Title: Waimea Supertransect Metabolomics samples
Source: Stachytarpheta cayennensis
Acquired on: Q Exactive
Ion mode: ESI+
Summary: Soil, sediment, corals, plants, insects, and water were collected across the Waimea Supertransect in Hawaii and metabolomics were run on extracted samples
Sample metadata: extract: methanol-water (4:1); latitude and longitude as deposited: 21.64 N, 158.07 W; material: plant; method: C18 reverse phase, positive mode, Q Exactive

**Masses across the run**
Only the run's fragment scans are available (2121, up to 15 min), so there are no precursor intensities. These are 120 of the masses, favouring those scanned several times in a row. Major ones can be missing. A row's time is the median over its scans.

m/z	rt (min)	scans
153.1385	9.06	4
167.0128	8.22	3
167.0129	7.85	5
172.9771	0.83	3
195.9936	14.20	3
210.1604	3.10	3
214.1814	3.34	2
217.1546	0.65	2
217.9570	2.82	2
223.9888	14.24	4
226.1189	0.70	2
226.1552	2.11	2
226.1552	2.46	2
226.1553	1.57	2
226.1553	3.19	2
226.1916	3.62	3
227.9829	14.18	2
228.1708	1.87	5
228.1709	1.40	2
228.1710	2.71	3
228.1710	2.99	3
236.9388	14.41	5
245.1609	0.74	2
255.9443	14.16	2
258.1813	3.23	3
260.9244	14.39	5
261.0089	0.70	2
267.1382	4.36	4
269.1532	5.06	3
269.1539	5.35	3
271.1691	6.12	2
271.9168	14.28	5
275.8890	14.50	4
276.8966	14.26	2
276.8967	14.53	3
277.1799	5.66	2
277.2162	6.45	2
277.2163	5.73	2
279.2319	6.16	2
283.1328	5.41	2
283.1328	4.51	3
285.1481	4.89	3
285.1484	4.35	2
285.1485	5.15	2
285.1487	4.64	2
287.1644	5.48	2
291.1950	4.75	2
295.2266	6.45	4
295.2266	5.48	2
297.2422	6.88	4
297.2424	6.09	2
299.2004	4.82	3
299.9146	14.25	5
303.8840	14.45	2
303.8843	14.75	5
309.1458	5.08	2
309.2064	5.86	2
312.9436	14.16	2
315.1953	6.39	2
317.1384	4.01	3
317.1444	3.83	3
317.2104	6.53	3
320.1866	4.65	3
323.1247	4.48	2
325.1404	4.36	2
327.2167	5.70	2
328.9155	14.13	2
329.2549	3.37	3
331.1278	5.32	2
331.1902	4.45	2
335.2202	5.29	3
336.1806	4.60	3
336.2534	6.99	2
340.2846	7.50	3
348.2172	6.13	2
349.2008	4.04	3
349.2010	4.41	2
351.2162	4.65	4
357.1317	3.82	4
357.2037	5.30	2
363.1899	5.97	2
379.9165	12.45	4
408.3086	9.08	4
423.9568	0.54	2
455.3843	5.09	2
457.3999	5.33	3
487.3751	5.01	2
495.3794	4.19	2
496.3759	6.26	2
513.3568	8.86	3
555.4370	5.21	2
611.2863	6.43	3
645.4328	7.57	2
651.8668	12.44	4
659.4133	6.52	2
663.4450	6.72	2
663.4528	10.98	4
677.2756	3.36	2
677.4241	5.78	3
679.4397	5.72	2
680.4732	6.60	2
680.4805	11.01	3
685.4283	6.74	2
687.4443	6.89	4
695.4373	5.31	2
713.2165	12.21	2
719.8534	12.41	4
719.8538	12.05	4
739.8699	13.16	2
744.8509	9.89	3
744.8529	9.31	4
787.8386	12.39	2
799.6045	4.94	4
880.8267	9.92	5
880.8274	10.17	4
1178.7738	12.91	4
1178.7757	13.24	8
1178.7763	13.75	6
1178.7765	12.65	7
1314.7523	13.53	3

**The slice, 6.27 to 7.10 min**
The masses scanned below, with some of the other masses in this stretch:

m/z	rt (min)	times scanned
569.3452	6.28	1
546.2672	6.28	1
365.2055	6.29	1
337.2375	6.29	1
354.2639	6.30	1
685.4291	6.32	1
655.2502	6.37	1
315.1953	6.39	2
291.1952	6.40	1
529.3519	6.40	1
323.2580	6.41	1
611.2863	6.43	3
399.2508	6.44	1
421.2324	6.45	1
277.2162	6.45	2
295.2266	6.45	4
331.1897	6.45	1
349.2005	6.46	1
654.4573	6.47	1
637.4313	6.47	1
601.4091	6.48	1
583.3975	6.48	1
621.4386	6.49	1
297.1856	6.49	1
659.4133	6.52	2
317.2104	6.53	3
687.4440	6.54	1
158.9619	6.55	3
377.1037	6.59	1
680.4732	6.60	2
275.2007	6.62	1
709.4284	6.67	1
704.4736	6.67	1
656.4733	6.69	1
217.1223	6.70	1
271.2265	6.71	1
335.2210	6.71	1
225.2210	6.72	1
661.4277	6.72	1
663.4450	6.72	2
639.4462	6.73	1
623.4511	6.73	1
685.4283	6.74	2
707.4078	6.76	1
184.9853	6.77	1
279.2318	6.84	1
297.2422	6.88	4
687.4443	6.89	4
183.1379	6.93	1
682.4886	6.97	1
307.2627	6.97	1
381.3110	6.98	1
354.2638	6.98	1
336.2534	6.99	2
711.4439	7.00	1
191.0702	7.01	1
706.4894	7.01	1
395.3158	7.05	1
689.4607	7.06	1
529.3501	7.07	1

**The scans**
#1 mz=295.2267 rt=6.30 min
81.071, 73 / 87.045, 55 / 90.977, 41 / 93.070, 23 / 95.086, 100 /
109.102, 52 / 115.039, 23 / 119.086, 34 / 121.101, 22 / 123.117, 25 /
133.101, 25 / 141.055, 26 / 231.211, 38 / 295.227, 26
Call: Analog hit: FA 18:2 | [M+H-H2O]+ | delta +31.9898 | +O2. That gives C18H31O3+. Treat the relationship as a lead only.
Peak formulas, by exact mass:
295.227 = precursor
141.055 = C7H9O3+
133.101 = C10H13+
123.117 = C9H15+
121.101 = C9H13+
119.086 = C9H11+
115.039 = C5H7O3+
109.102 = C8H13+
95.086 = C7H11+
93.070 = C7H9+
87.045 = C4H7O2+
81.071 = C6H9+

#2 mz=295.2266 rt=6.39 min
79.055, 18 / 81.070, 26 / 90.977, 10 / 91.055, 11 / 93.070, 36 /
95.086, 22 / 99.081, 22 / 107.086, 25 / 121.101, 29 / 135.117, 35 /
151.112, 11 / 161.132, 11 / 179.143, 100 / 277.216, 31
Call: C18H30O3, seen as [M+H]+: FA 18:3;O.
Peak formulas, by exact mass:
277.216 = C18H29O2+ (H2O lost)
179.143 = C12H19O+
161.132 = C12H17+
151.112 = C10H15O+
135.117 = C10H15+
121.101 = C9H13+
107.086 = C8H11+
99.081 = C6H11O+
95.086 = C7H11+
93.070 = C7H9+
91.055 = C7H7+
81.070 = C6H9+
79.055 = C6H7+

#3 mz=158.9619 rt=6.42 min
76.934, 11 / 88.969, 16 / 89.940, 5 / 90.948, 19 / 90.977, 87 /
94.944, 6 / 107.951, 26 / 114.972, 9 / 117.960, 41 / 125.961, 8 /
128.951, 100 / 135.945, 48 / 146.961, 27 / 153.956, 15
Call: Likely salt cluster ion. Estimated probability 0.80.

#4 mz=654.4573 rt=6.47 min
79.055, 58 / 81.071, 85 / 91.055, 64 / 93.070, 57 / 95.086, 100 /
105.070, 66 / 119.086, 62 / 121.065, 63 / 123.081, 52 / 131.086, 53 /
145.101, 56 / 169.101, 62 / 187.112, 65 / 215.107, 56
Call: Best ion formula, uncertain: C36H64NO9+. Another ion of the same compound would help confirm this. Estimated probability 0.70.
Peak formulas, by exact mass:
215.107 = C14H15O2+
187.112 = C13H15O+
169.101 = C13H13+
145.101 = C11H13+
131.086 = C10H11+
123.081 = C8H11O+
121.065 = C8H9O+
119.086 = C9H11+
105.070 = C8H9+
95.086 = C7H11+
93.070 = C7H9+
91.055 = C7H7+
81.071 = C6H9+
79.055 = C6H7+

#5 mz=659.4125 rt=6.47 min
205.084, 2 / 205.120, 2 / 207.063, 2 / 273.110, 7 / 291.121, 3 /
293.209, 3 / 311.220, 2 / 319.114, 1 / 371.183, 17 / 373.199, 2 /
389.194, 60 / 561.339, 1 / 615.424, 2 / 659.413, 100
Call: Likely formula C36H60O9 ([M+Na]+, ion C36H60NaO9+). Estimated probability 0.82.
Peak formulas, by exact mass:
659.413 = precursor
389.194 = C20H30NaO6+
371.183 = C20H28NaO5+
293.209 = C16H30NaO3+
291.121 = C14H20NaO5+
273.110 = C14H18NaO4+

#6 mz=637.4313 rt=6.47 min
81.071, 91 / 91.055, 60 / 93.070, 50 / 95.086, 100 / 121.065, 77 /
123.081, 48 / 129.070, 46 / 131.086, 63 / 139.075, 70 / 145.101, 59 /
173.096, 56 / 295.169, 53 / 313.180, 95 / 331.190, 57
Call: Comes out with scan 5, and together they fit one molecule, C36H60O9, as [M+Na]+ there and [M+H]+ here. That would make the ion C36H61O9+.
Peak formulas, by exact mass:
331.190 = C20H27O4+
313.180 = C20H25O3+
295.169 = C20H23O2+
173.096 = C12H13O+
145.101 = C11H13+
139.075 = C8H11O2+
131.086 = C10H11+
129.070 = C10H9+
123.081 = C8H11O+
121.065 = C8H9O+
95.086 = C7H11+
93.070 = C7H9+
91.055 = C7H7+
81.071 = C6H9+

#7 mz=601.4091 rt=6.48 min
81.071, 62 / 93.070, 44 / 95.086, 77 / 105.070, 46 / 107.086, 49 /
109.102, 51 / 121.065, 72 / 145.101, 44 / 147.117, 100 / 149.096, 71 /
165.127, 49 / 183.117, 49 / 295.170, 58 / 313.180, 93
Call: Best ion formula, uncertain: C36H57O7+. Estimated probability 0.55.
Peak formulas, by exact mass:
313.180 = C20H25O3+
295.170 = C20H23O2+
183.117 = C14H15+
165.127 = C11H17O+
149.096 = C10H13O+
147.117 = C11H15+
145.101 = C11H13+
121.065 = C8H9O+
109.102 = C8H13+
107.086 = C8H11+
105.070 = C8H9+
95.086 = C7H11+
93.070 = C7H9+
81.071 = C6H9+

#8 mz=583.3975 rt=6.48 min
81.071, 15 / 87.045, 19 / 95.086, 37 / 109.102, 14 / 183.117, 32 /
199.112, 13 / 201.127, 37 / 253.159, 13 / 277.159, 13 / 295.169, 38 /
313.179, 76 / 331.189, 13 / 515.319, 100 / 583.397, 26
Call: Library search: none. No confident formula. Low-mass fragments fit 109.102 C8H13+, 95.086 C7H11+, 87.045 C4H7O2+, 81.071 C6H9+.

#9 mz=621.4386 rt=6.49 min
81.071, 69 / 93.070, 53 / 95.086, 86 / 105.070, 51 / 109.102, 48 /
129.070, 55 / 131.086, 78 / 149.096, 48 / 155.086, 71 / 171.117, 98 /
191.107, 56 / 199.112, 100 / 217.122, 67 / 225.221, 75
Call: Best ion formula, uncertain: C36H61O8+.
Peak formulas, by exact mass:
225.221 = C15H29O+
217.122 = C14H17O2+
199.112 = C14H15O+
191.107 = C12H15O2+
171.117 = C13H15+
155.086 = C12H11+
149.096 = C10H13O+
131.086 = C10H11+
129.070 = C10H9+
109.102 = C8H13+
105.070 = C8H9+
95.086 = C7H11+
93.070 = C7H9+
81.071 = C6H9+

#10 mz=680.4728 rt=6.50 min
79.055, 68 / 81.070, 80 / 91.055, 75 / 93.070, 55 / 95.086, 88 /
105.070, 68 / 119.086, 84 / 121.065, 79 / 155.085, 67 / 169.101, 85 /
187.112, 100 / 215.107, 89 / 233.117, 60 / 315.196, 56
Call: Best ion formula, uncertain: C38H66NO9+. Estimated probability 0.53.
Peak formulas, by exact mass:
315.196 = C20H27O3+
233.117 = C14H17O3+
215.107 = C14H15O2+
187.112 = C13H15O+
169.101 = C13H13+
155.085 = C12H11+
121.065 = C8H9O+
119.086 = C9H11+
105.070 = C8H9+
95.086 = C7H11+
93.070 = C7H9+
91.055 = C7H7+
81.070 = C6H9+
79.055 = C6H7+

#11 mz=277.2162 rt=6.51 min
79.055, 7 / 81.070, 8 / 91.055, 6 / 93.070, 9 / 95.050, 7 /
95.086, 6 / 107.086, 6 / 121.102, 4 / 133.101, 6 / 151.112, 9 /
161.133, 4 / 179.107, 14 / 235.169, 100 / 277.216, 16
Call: Appears at about the same time as scan 2, and the two masses fit one molecule, C18H30O3, as [M+H]+ there and [M+H-H2O]+ here. So this ion is probably C18H29O2+.
Peak formulas, by exact mass:
277.216 = precursor
235.169 = C15H23O2+ (C3H6 lost)
179.107 = C11H15O2+ (C7H14 lost)
161.133 = C12H17+
151.112 = C10H15O+
133.101 = C10H13+
121.102 = C9H13+
107.086 = C8H11+
95.086 = C7H11+
95.050 = C6H7O+
93.070 = C7H9+
91.055 = C7H7+
81.070 = C6H9+
79.055 = C6H7+

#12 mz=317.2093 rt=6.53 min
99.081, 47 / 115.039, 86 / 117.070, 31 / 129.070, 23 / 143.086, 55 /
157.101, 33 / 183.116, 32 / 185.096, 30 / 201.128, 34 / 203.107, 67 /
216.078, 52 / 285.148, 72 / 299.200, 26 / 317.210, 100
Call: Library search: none. No confident formula. Losses from the precursor: H2O to 299.200. Low-mass fragments fit 157.101 C12H13+, 143.086 C11H11+, 117.070 C9H9+, 115.039 C5H7O3+, 99.081 C6H11O+.

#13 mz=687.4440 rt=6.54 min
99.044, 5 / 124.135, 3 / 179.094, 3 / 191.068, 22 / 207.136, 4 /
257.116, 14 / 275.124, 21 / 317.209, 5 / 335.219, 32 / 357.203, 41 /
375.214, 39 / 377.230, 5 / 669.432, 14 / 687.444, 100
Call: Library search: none. No confident formula. Low-mass fragments fit 99.044 C5H7O2+.

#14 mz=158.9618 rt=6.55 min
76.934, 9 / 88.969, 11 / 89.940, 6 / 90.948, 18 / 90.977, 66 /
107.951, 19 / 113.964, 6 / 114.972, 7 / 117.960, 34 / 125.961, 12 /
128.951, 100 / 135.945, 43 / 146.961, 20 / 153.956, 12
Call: Likely salt cluster ion. Estimated probability 0.80.

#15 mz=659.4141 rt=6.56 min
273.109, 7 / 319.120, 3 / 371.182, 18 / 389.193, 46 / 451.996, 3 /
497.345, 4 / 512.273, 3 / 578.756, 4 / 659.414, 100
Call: Best ion formula, uncertain: C36H60NaO9+. Another ion of the same compound would help confirm this. Estimated probability 0.60.
Peak formulas, by exact mass:
659.414 = precursor
497.345 = C26H50NaO7+
389.193 = C20H30NaO6+
319.120 = C17H19O6+

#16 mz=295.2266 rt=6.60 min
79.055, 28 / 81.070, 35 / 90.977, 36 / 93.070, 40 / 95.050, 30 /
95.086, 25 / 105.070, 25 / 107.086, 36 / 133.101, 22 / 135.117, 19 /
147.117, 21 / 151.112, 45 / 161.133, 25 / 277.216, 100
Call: A weak lead: FA 18:3;O, C18H30O3, [M+H]+. Estimated probability 0.54.
Peak formulas, by exact mass:
277.216 = C18H29O2+ (H2O lost)
161.133 = C12H17+
151.112 = C10H15O+
147.117 = C11H15+
135.117 = C10H15+
133.101 = C10H13+
107.086 = C8H11+
105.070 = C8H9+
95.086 = C7H11+
95.050 = C6H7O+
93.070 = C7H9+
81.070 = C6H9+
79.055 = C6H7+

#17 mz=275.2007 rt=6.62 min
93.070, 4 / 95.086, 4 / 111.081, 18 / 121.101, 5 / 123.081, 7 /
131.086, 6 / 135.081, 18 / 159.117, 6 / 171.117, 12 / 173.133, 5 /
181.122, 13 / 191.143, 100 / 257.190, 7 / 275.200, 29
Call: Composition C18H27O2+; not identified further. Estimated probability 1.00.
Peak formulas, by exact mass:
275.200 = precursor
257.190 = C18H25O+ (H2O lost)
191.143 = C13H19O+ (C5H8O lost)
181.122 = C11H17O2+ (C7H10 lost)
173.133 = C13H17+
171.117 = C13H15+
159.117 = C12H15+
135.081 = C9H11O+
131.086 = C10H11+
123.081 = C8H11O+
121.101 = C9H13+
111.081 = C7H11O+
95.086 = C7H11+
93.070 = C7H9+

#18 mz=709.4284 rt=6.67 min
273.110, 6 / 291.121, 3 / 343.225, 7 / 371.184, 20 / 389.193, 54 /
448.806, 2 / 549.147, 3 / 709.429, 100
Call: Best ion formula, uncertain: C40H62NaO9+. Estimated probability 0.78.
Peak formulas, by exact mass:
709.429 = precursor
389.193 = C20H30NaO6+
371.184 = C20H28NaO5+
343.225 = C20H32NaO3+
291.121 = C14H20NaO5+
273.110 = C14H18NaO4+

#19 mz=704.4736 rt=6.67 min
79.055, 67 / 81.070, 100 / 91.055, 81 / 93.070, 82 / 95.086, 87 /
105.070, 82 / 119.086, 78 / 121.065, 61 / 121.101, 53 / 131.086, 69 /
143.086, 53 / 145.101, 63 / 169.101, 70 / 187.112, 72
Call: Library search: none. Formula candidates: C40H66NO9+ 0.73. The first would be C40H65NO9 as [M+H]+. Under C40H66NO9+: fragments: 187.112 C13H15O+, 169.101 C13H13+, 145.101 C11H13+, 143.086 C11H11+, 131.086 C10H11+, 121.101 C9H13+, 121.065 C8H9O+, 119.086 C9H11+, 105.070 C8H9+, 95.086 C7H11+, 93.070 C7H9+, 91.055 C7H7+, 81.070 C6H9+, 79.055 C6H7+.

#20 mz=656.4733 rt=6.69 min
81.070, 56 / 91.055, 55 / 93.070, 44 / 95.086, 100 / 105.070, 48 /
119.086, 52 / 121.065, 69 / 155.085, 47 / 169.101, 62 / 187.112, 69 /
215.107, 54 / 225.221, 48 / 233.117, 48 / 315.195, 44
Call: Best ion formula, uncertain: C36H66NO9+. Estimated probability 0.66.
Peak formulas, by exact mass:
315.195 = C20H27O3+
233.117 = C14H17O3+
225.221 = C15H29O+
215.107 = C14H15O2+
187.112 = C13H15O+
169.101 = C13H13+
155.085 = C12H11+
121.065 = C8H9O+
119.086 = C9H11+
105.070 = C8H9+
95.086 = C7H11+
93.070 = C7H9+
91.055 = C7H7+
81.070 = C6H9+

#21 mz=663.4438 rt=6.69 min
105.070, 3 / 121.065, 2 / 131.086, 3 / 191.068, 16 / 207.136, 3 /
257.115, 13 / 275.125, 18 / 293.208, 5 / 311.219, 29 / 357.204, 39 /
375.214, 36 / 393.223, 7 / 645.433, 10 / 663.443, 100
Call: Likely formula C36H64O9 ([M+Na]+, ion C36H64NaO9+). Estimated probability 0.89.
Peak formulas, by exact mass:
663.443 = precursor
645.433 = C36H62NaO8+ (H2O lost)
375.214 = C20H32NaO5+
357.204 = C20H30NaO4+
311.219 = C16H32NaO4+
275.125 = C14H20NaO4+
257.115 = C14H18NaO3+
207.136 = C11H20NaO2+
191.068 = C9H12NaO3+
131.086 = C10H11+
121.065 = C8H9O+
105.070 = C8H9+

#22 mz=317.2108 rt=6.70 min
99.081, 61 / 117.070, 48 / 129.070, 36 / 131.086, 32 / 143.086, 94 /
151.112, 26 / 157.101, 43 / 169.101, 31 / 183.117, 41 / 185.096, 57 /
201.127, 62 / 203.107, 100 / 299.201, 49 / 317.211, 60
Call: Composition C20H29O3+; not identified further. Estimated probability 1.00.
Peak formulas, by exact mass:
317.211 = precursor
299.201 = C20H27O2+ (H2O lost)
203.107 = C13H15O2+
201.127 = C14H17O+
185.096 = C13H13O+
183.117 = C14H15+
169.101 = C13H13+
157.101 = C12H13+
151.112 = C10H15O+
143.086 = C11H11+
131.086 = C10H11+
129.070 = C10H9+
117.070 = C9H9+
99.081 = C6H11O+

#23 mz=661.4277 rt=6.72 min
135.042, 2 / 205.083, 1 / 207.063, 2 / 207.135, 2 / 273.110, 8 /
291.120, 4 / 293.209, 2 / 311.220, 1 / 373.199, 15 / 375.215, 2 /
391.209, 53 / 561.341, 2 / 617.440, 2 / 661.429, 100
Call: Best ion formula, uncertain: C36H62NaO9+. Estimated probability 0.70.
Peak formulas, by exact mass:
661.429 = precursor
391.209 = C20H32NaO6+
373.199 = C20H30NaO5+
293.209 = C16H30NaO3+
291.120 = C14H20NaO5+
273.110 = C14H18NaO4+

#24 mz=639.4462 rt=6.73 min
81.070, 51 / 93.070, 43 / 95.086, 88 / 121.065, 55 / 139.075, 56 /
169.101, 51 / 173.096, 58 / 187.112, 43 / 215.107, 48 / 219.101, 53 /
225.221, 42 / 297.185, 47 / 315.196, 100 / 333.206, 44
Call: Best ion formula, uncertain: C36H63O9+. Estimated probability 0.55.
Peak formulas, by exact mass:
333.206 = C20H29O4+
315.196 = C20H27O3+
297.185 = C20H25O2+
225.221 = C15H29O+
219.101 = C13H15O3+
215.107 = C14H15O2+
187.112 = C13H15O+
173.096 = C12H13O+
169.101 = C13H13+
139.075 = C8H11O2+
121.065 = C8H9O+
95.086 = C7H11+
93.070 = C7H9+
81.070 = C6H9+

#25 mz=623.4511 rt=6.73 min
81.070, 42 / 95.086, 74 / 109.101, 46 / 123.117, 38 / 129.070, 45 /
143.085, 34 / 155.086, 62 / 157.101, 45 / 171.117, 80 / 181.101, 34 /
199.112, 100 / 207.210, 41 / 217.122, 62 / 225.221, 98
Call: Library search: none. Formula candidates: C36H63O8+ 0.82. The first would be C36H62O8 as [M+H]+. Under C36H63O8+: assigned ions: 225.221 C15H29O+, 217.122 C14H17O2+, 207.210 C15H27+, 199.112 C14H15O+, 181.101 C14H13+, 171.117 C13H15+, 157.101 C12H13+, 155.086 C12H11+, 143.085 C11H11+, 129.070 C10H9+, 123.117 C9H15+, 109.101 C8H13+, 95.086 C7H11+, 81.070 C6H9+.

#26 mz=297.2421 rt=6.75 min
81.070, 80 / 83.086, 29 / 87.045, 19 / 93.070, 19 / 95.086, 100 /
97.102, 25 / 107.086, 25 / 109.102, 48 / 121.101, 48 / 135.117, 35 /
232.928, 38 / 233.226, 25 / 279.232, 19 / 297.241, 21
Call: Composition C18H33O3+; not identified further. This scan alone may not settle the call. Estimated probability 0.96.
Peak formulas, by exact mass:
297.241 = precursor
279.232 = C18H31O2+ (H2O lost)
135.117 = C10H15+
121.101 = C9H13+
109.102 = C8H13+
107.086 = C8H11+
97.102 = C7H13+
95.086 = C7H11+
93.070 = C7H9+
87.045 = C4H7O2+
83.086 = C6H11+
81.070 = C6H9+

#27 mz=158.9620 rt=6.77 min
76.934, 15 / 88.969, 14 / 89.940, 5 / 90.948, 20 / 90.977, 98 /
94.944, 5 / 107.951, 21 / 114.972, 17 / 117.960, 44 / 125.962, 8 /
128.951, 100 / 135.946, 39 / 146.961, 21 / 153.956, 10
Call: Likely salt cluster ion. Estimated probability 0.80.

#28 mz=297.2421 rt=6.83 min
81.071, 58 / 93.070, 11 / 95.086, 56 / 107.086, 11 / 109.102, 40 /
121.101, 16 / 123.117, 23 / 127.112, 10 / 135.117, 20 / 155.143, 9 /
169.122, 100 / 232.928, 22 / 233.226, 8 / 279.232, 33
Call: Composition C18H33O3+; not identified further. Estimated probability 1.00.
Peak formulas, by exact mass:
279.232 = C18H31O2+ (H2O lost)
233.226 = C17H29+ (CH2O2 + H2O lost)
169.122 = C10H17O2+
155.143 = C10H19O+
135.117 = C10H15+
127.112 = C8H15O+
123.117 = C9H15+
121.101 = C9H13+
109.102 = C8H13+
107.086 = C8H11+
95.086 = C7H11+
93.070 = C7H9+
81.071 = C6H9+

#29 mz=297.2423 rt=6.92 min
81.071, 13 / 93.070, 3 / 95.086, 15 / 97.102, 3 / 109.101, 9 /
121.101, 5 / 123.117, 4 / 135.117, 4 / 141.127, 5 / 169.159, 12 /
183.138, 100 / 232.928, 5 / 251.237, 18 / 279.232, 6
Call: Composition C18H33O3+; not identified further. Estimated probability 0.99.
Peak formulas, by exact mass:
279.232 = C18H31O2+ (H2O lost)
251.237 = C17H31O+ (CH2O2 lost)
183.138 = C11H19O2+
169.159 = C11H21O+
141.127 = C9H17O+
121.101 = C9H13+
109.101 = C8H13+
95.086 = C7H11+
81.071 = C6H9+

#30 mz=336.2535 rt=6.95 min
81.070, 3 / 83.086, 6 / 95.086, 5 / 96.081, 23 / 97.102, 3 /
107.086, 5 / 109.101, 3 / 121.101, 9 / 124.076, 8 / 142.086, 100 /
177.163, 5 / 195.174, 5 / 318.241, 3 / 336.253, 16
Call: Composition C20H34NO3+; not identified further. Estimated probability 0.99.
Peak formulas, by exact mass:
336.253 = precursor
195.174 = C13H23O+
177.163 = C13H21+
142.086 = C7H12NO2+
124.076 = C7H10NO+
121.101 = C9H13+
107.086 = C8H11+
96.081 = C6H10N+
95.086 = C7H11+
83.086 = C6H11+

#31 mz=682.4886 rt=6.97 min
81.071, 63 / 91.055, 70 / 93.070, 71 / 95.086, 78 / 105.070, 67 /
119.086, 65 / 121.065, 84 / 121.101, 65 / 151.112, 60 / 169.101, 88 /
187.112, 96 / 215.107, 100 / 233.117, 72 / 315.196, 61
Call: Best ion formula, uncertain: C38H68NO9+. Estimated probability 0.53.
Peak formulas, by exact mass:
315.196 = C20H27O3+
233.117 = C14H17O3+
215.107 = C14H15O2+
187.112 = C13H15O+
169.101 = C13H13+
151.112 = C10H15O+
121.101 = C9H13+
121.065 = C8H9O+
119.086 = C9H11+
105.070 = C8H9+
95.086 = C7H11+
93.070 = C7H9+
91.055 = C7H7+
81.071 = C6H9+

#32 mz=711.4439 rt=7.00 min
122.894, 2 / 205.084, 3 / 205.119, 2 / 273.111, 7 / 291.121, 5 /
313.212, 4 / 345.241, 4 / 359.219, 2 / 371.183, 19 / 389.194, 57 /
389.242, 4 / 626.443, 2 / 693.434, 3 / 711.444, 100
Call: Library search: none. No confident formula.

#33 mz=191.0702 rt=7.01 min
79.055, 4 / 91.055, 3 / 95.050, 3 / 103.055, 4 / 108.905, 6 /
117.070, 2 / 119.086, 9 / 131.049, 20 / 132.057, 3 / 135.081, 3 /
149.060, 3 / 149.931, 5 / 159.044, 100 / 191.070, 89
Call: Composition C11H11O3+; not identified further. Estimated probability 1.00.
Peak formulas, by exact mass:
191.070 = precursor
159.044 = C10H7O2+ (CH4O lost)
131.049 = C9H7O+ (C2H4O2 lost)
119.086 = C9H11+ (C2O3 lost)

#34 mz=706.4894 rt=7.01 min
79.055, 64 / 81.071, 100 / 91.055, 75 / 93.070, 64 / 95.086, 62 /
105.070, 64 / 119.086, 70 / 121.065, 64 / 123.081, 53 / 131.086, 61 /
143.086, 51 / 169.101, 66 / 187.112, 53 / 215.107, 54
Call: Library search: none. Formula candidates: C40H68NO9+ 0.78. The first would be C40H67NO9 as [M+H]+. Under C40H68NO9+: fragments: 215.107 C14H15O2+, 187.112 C13H15O+, 169.101 C13H13+, 143.086 C11H11+, 131.086 C10H11+, 123.081 C8H11O+, 121.065 C8H9O+, 119.086 C9H11+, 105.070 C8H9+, 95.086 C7H11+, 93.070 C7H9+, 91.055 C7H7+, 81.071 C6H9+, 79.055 C6H7+.

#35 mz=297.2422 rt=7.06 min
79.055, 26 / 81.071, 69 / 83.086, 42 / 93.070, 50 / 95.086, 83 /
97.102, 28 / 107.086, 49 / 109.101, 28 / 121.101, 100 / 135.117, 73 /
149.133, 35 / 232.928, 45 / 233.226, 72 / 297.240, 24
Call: Composition C18H33O3+; not identified further. Estimated probability 0.99.
Peak formulas, by exact mass:
297.240 = precursor
233.226 = C17H29+ (CH2O2 + H2O lost)
149.133 = C11H17+
135.117 = C10H15+
121.101 = C9H13+
109.101 = C8H13+
107.086 = C8H11+
97.102 = C7H13+
95.086 = C7H11+
93.070 = C7H9+
83.086 = C6H11+
81.071 = C6H9+
79.055 = C6H7+

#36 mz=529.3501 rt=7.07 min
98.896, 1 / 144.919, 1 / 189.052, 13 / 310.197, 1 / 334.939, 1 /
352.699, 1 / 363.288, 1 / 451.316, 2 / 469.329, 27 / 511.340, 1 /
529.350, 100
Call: Best ion formula, uncertain: C30H50NaO6+. Estimated probability 0.77.
Possible structures for C30H50O6 [M+Na]+ (probability):
CC(=O)OC1(C)C(C(O)C(C)C(C)(C)O)OC2CC3C4CCC5CC(O)CCC5(C)C4CCC3(C)C21 (0.15)
CC(=O)OC1CCC2(C)C(O)(CC(=O)C3C4CCC(C(C)CCC(C)C(C)C)C4(C)CC(O)C32O)C1 (0.03)
not listed (0.82)
Peak formulas, by exact mass:
529.350 = precursor
511.340 = C30H48NaO5+ (H2O lost)
469.329 = C28H46NaO4+ (C2H4O2 lost)
363.288 = C21H40NaO3+
189.052 = C9H10NaO3+

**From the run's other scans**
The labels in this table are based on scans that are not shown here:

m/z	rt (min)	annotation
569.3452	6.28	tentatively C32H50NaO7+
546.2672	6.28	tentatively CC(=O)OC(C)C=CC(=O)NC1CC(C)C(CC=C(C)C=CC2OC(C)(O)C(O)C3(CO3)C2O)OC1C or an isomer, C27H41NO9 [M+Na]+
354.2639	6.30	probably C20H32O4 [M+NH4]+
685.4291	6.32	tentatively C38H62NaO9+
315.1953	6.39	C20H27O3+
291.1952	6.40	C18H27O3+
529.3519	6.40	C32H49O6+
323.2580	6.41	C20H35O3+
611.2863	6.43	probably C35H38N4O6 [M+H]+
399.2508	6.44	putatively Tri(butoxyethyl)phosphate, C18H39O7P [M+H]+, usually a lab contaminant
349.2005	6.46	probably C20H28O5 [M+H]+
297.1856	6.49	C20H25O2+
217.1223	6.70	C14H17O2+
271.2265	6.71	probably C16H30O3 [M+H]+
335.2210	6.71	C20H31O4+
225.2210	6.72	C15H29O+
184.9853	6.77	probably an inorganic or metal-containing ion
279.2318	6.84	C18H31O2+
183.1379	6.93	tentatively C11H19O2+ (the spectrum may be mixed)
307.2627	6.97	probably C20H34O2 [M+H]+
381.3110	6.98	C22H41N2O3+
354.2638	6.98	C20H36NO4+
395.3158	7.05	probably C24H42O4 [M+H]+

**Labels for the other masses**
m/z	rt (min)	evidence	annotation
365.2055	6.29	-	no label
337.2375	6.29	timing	probably [M+H]+ of the molecule that gives 354.2639 (C20H32O4)
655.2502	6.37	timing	probably [M+2Na-H]+ of the molecule that gives 611.2863 (C35H38N4O6)
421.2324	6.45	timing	probably [M+Na]+ of the molecule that gives 399.2508 (putatively Tri(butoxyethyl)phosphate), usually a lab contaminant
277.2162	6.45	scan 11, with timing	probably [M+H-H2O]+ of the molecule that gives 295.2266 (putatively FA 18:3;O)
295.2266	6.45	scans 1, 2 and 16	putatively FA 18:3;O, C18H30O3 [M+H]+
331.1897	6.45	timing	probably [M+H-H2O]+ of the molecule that gives 349.2005 (C20H28O5)
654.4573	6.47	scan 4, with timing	probably [M+NH4]+ of the molecule that gives 659.4133 (C36H60O9)
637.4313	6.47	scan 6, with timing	probably [M+H]+ of the molecule that gives 659.4133 (C36H60O9)
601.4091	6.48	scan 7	tentatively C36H57O7+
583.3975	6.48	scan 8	no label
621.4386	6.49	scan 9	tentatively C36H61O8+
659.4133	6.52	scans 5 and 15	probably C36H60O9 [M+Na]+
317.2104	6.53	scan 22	C20H29O3+
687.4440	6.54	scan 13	no label
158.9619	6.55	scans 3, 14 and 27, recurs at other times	probably a salt cluster ion (perhaps background, or a peak's tail)
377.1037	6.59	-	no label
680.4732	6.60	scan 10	tentatively C38H66NO9+
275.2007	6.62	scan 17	C18H27O2+
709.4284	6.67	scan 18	tentatively C40H62NaO9+
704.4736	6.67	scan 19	no label
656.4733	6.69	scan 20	tentatively C36H66NO9+
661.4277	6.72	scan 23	tentatively C36H62NaO9+
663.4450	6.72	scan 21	probably C36H64O9 [M+Na]+
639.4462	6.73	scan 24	tentatively C36H63O9+
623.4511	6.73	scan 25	no label
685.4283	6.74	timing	probably [M+2Na-H]+ of the molecule that gives 663.4450 (C36H64O9)
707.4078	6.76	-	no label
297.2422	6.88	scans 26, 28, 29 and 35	probably C18H33O3+
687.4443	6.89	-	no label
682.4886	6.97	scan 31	tentatively C38H68NO9+
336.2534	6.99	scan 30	C20H34NO3+
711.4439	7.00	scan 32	no label
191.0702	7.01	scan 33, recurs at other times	C11H11O3+ (perhaps background, or a peak's tail)
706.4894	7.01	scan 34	no label
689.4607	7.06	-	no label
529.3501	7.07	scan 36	tentatively C30H50NaO6+

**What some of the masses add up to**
- At 6.30 min, 2 masses probably come from one molecule, C20H32O4: 354.2639 [M+NH4]+ and 337.2375 [M+H]+.
- At 6.43 min, 2 masses probably come from one molecule, C35H38N4O6: 611.2863 [M+H]+ and 655.2502 [M+2Na-H]+.
- At 6.44 min, 2 masses probably come from one molecule, putatively Tri(butoxyethyl)phosphate (C18H39O7P), usually a lab contaminant: 399.2508 [M+H]+ and 421.2324 [M+Na]+.
- At 6.45 min, 2 masses probably come from one molecule, putatively FA 18:3;O (C18H30O3): 295.2266 [M+H]+ and 277.2162 [M+H-H2O]+.
- At 6.46 min, 2 masses probably come from one molecule, C20H28O5: 349.2005 [M+H]+ and 331.1897 [M+H-H2O]+.
- At 6.52 min, 3 masses probably come from one molecule, C36H60O9: 659.4133 [M+Na]+, 637.4313 [M+H]+ and 654.4573 [M+NH4]+.
- At 6.72 min, 2 masses probably come from one molecule, C36H64O9: 663.4450 [M+Na]+ and 685.4283 [M+2Na-H]+.